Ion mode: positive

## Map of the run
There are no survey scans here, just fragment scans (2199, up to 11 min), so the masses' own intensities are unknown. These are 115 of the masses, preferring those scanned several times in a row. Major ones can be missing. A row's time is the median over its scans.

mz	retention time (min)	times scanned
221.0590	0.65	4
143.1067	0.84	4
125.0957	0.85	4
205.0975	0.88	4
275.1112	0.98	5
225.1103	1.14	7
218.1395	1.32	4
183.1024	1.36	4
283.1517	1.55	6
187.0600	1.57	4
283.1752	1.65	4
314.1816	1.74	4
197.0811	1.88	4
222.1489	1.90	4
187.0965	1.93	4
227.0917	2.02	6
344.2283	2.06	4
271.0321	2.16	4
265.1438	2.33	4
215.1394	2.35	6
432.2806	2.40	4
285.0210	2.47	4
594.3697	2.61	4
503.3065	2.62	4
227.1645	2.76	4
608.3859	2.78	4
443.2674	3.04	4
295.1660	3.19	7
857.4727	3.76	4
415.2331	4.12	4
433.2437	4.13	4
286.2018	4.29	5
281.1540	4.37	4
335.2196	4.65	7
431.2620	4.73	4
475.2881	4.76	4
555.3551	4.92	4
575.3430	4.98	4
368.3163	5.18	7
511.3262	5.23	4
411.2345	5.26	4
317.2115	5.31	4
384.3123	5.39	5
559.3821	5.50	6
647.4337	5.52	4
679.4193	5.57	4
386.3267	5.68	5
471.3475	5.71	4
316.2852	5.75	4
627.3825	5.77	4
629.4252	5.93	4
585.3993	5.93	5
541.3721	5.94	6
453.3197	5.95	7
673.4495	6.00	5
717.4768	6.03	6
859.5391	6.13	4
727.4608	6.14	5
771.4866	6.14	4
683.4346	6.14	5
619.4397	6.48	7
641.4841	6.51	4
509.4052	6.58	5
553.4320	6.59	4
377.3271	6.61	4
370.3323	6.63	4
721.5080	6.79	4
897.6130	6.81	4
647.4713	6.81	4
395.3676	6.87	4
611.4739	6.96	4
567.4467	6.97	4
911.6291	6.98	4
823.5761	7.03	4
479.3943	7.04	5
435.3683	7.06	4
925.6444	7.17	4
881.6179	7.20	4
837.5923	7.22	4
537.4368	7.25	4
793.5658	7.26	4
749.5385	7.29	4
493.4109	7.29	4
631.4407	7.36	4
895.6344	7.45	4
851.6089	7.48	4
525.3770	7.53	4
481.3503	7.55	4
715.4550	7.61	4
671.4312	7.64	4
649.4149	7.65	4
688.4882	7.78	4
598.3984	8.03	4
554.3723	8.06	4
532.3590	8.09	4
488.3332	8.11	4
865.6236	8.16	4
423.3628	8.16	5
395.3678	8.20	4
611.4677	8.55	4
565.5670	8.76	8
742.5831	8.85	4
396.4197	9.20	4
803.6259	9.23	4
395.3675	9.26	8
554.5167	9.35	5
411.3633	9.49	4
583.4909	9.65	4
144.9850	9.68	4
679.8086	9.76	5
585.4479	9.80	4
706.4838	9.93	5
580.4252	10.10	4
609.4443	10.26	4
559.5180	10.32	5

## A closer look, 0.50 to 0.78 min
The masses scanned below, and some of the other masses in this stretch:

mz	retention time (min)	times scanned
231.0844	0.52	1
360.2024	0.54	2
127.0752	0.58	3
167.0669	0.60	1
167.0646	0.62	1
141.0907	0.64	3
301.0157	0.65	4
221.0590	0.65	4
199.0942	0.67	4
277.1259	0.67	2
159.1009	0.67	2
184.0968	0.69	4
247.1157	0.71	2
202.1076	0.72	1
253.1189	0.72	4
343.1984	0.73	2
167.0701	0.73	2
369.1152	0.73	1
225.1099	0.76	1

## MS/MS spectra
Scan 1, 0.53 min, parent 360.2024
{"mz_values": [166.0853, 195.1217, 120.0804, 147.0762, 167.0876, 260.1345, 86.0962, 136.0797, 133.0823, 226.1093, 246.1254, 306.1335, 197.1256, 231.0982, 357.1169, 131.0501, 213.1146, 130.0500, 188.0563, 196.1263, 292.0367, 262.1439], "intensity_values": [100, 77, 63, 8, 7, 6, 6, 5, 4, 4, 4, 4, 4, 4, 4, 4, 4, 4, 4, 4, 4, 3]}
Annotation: Formula candidates: C17H30NO7+, score 0.52. If C17H30NO7+: assigned product ions: 195.1217 C8H19O5+, 166.0853 C9H12NO2+. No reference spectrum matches.

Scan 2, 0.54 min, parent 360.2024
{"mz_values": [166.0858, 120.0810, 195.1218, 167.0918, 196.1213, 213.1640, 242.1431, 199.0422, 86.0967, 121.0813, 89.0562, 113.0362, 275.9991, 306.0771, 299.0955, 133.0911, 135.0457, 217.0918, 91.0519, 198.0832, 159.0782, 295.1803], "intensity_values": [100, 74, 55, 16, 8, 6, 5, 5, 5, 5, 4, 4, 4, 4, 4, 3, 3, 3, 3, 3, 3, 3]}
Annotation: Formula candidates: C17H30NO7+, score 0.61. If C17H30NO7+: peaks explained: 213.1640 C16H21+, 195.1218 C8H19O5+, 166.0858 C9H12NO2+. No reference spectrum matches.

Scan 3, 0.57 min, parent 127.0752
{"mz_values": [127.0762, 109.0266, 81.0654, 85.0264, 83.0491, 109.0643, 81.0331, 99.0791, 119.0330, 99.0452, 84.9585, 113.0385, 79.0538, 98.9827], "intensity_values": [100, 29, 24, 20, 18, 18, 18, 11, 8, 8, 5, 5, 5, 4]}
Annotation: Ion formula C7H11O2+; adduct and structure open. This scan alone may not settle the call.

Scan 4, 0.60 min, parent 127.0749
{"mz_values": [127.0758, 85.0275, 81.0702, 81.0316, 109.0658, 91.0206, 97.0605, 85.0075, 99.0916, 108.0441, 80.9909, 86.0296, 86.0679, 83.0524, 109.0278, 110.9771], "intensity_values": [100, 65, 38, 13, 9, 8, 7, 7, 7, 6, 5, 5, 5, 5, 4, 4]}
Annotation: Ion C7H11O2+, likely [M+H]+ of C7H10O2; structure open. This scan alone may not settle the call. Confidence 0.80.
Assigned peaks: 81.0702 C6H9+ (CH2O2 lost) | 85.0275 C4H5O2+ (C3H6 lost) | 127.0758 C7H11O2+ precursor
Chance of each structure for C7H10O2 [M+H]+: 2,5-dimethyl-2,3-dihydropyran-4-one, CC1=COC(C)CC1=O: 6% | 2-oxohept-3-enal, CCCC=CC(=O)C=O: 5% | 5-methyl-3-oxohex-4-enal, CC(C)=CC(=O)CC=O: 5% | 2-propylbut-2-enedial, CCCC(C=O)=CC=O: 3% | something else: 81%

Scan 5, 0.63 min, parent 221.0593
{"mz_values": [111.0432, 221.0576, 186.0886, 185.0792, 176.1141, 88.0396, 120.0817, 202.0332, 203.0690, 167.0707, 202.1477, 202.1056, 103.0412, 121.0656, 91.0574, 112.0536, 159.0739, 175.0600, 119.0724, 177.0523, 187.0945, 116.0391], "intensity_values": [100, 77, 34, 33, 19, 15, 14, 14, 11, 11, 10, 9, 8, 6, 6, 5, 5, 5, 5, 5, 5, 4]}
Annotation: Tentative composition C10H10ClN4+. This scan alone may not settle the call.

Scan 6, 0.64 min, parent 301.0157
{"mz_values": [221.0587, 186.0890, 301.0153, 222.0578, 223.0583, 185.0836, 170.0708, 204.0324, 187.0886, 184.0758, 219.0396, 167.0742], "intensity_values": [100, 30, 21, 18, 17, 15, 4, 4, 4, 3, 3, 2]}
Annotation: Precursor loses SO3 to 221.0587. Formula candidates: C10H10ClN4O3S+, score 0.21. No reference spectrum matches.

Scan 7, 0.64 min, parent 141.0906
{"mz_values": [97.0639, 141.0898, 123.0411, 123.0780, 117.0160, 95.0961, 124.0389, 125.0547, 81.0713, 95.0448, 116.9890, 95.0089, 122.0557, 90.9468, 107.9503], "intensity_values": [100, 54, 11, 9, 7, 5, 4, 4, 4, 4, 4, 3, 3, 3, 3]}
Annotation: Ion formula C8H13O2+; adduct and structure open. This scan alone may not settle the call. Confidence 0.98.
Assigned peaks: 97.0639 C6H9O+ (C2H4O lost) | 141.0898 C8H13O2+ precursor

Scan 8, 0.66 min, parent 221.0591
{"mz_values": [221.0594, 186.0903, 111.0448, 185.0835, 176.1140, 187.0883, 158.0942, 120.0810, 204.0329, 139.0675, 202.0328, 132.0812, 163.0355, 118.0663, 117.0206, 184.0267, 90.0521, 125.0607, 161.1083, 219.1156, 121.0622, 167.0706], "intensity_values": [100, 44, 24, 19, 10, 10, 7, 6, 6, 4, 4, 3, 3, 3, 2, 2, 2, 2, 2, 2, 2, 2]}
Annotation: Tentative composition C10H10ClN4+.

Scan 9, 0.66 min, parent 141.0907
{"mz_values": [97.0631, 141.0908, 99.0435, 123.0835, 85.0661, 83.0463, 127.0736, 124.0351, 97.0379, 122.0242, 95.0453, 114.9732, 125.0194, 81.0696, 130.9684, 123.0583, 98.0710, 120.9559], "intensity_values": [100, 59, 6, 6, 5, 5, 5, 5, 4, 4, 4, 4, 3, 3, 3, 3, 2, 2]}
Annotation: Ion formula C8H13O2+; adduct and structure open. This scan alone may not settle the call. Much of the strong signal is not assigned to this ion.

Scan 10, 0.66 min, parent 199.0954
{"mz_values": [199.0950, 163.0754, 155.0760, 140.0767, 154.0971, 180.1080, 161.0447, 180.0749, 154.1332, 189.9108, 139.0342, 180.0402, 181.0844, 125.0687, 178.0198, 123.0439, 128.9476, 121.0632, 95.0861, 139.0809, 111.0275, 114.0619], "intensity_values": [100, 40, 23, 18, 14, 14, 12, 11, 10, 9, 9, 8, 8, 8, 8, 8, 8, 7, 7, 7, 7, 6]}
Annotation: Ion formula C10H15O4+; adduct and structure open. This scan alone may not settle the call.

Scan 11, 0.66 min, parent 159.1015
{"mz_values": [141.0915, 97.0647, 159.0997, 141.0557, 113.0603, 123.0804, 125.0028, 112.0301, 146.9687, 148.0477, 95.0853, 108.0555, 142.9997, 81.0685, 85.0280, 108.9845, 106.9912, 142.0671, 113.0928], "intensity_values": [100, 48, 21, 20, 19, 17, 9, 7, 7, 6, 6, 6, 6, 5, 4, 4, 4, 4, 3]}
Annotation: Ion C8H15O3+, likely [M+H]+ of C8H14O3; structure open. This scan alone may not settle the call. Confidence 0.91.
Assigned peaks: 85.0280 C4H5O2+ (C4H10O lost) | 95.0853 C7H11+ (CH2O2 + H2O lost) | 97.0647 C6H9O+ (C2H6O2 lost) | 113.0603 C6H9O2+ (C2H6O lost) | 123.0804 C8H11O+ (2 H2O lost) | 141.0915 C8H13O2+ (H2O lost) | 159.0997 C8H15O3+ precursor

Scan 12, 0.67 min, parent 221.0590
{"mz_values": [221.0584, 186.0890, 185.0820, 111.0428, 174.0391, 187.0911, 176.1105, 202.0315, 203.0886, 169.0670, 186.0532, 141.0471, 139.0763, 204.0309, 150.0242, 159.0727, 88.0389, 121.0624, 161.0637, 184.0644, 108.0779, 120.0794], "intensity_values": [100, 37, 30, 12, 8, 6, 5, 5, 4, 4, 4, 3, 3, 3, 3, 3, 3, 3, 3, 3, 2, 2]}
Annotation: Ion C10H10ClN4+, likely [M+H]+ of C10H9ClN4; structure open. Confidence 0.82.
Assigned peaks: 185.0820 C10H9N4+ (HCl lost) | 186.0890 C10H10N4+• | 221.0584 C10H10ClN4+ precursor

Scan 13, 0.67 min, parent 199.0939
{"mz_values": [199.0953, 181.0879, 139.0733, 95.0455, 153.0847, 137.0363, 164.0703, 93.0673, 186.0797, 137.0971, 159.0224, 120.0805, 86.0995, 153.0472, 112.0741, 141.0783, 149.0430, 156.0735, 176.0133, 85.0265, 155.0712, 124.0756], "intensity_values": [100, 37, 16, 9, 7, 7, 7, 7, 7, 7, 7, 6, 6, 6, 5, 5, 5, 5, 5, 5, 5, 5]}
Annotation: Precursor loses C2H4O2 to 139.0733. Low-mass fragments fit 124.0756 C7H10NO+, 120.0805 C8H10N+. Possible markers: 120.0805 (phenylalanine immonium). No confident formula. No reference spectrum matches.

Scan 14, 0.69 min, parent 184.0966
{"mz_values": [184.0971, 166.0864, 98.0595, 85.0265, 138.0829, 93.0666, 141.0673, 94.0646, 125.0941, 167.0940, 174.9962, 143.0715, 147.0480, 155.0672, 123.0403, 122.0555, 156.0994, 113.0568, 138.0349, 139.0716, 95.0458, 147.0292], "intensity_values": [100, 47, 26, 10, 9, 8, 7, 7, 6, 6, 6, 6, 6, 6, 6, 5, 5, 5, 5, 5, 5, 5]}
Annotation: Ion C9H14NO3+, likely [M+H]+ of C9H13NO3; structure open.

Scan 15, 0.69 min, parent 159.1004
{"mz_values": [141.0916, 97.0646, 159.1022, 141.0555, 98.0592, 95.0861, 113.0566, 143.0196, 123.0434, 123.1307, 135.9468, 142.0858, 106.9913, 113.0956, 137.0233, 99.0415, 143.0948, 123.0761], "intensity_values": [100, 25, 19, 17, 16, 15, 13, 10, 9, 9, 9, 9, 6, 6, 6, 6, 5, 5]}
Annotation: Low-mass fragments fit 97.0646 C6H9O+, 95.0861 C7H11+. No confident formula. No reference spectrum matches.

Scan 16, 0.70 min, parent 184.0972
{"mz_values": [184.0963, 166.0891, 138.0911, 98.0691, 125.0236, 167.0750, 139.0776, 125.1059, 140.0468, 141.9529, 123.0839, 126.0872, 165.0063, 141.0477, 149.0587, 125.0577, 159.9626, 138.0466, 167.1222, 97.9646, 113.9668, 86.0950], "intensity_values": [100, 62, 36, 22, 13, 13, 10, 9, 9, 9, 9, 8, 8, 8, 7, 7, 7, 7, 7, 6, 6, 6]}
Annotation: Ion formula C9H14NO3+; adduct and structure open.

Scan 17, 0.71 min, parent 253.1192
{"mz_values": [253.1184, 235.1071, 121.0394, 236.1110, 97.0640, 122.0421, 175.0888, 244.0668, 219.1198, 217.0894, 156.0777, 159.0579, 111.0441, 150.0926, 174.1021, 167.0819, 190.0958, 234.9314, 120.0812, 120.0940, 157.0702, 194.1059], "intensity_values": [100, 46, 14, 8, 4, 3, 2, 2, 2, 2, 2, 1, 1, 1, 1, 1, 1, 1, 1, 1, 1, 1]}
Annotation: Ion C12H17N2O4+, likely [M+H]+ of C12H16N2O4; structure open. This scan alone may not settle the call. Confidence 0.81.
Assigned peaks: 97.0640 C6H9O+ | 121.0394 C6H5N2O+ | 235.1071 C12H15N2O3+ (H2O lost) | 253.1184 C12H17N2O4+ precursor

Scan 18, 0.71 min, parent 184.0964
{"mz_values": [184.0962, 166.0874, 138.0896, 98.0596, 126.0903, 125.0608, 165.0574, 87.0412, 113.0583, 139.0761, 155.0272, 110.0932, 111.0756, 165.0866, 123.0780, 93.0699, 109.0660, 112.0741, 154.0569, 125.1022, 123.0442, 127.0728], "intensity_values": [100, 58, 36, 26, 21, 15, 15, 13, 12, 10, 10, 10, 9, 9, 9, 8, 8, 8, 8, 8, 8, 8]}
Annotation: Tentative composition C9H14NO3+.

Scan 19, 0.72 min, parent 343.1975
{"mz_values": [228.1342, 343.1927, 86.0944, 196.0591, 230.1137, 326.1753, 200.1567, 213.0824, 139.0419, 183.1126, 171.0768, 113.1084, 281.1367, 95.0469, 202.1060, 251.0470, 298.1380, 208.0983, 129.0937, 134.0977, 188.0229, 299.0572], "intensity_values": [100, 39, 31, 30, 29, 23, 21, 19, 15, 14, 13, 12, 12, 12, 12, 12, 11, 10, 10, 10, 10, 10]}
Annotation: No confident formula. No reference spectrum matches.

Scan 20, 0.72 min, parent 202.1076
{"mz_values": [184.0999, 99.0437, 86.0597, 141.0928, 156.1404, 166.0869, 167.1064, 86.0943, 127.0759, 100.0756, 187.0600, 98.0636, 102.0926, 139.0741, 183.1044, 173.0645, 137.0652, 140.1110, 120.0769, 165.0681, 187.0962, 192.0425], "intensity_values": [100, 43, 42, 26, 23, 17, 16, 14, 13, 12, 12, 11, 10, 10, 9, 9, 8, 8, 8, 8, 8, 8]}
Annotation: Tentative composition C9H16NO4+.

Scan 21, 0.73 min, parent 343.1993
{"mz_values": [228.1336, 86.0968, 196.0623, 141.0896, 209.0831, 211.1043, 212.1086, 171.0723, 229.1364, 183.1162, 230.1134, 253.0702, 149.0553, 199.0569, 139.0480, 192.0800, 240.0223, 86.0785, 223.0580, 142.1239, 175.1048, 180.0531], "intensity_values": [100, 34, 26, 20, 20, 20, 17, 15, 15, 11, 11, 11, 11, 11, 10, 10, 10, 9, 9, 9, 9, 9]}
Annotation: Low-mass fragments fit 86.0968 C5H12N+. Possible markers: 86.0968 (leucine or isoleucine immonium). No confident formula. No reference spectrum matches.

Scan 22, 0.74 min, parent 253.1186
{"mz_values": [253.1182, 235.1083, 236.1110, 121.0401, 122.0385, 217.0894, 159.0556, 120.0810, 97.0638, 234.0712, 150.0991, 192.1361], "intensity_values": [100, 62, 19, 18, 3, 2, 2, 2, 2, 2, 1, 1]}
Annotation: Ion C12H17N2O4+, likely [M+H]+ of C12H16N2O4; structure open. Confidence 0.73.
Assigned peaks: 121.0401 C6H5N2O+ | 235.1083 C12H15N2O3+ (H2O lost) | 253.1182 C12H17N2O4+ precursor

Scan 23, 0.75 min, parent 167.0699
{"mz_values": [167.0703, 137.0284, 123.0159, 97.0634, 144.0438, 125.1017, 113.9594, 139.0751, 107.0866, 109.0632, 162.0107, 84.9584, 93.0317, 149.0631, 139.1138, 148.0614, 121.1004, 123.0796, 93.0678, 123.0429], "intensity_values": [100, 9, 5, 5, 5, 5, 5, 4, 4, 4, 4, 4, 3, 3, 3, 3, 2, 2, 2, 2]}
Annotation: Appears at about the same time as scan 14, and together they fit one molecule, C9H13NO3, as [M+H]+ there and [M+H-NH3]+ here. That would make the ion C9H11O3+.

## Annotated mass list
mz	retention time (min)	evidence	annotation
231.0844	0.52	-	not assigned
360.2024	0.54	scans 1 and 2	not assigned
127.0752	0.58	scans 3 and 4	probably C7H10O2 [M+H]+
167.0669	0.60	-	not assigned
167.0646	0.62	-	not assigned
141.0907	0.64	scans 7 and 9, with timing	probably [M+H-H2O]+ of the molecule that gives 159.1009 (C8H14O3)
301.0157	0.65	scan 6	not assigned
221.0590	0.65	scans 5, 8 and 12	probably C10H9ClN4 [M+H]+
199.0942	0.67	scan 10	probably C10H15O4+
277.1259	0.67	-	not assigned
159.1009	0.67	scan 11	probably C8H14O3 [M+H]+
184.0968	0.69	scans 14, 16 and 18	probably C9H13NO3 [M+H]+
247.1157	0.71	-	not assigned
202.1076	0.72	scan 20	tentatively C9H16NO4+
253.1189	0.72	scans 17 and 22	probably C12H16N2O4 [M+H]+
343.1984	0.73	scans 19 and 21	not assigned
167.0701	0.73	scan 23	tentatively C9H11O3+
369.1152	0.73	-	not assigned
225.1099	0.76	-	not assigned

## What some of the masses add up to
- At 0.67 min, 2 masses probably come from one molecule, C8H14O3: 159.1009 [M+H]+ and 141.0907 [M+H-H2O]+.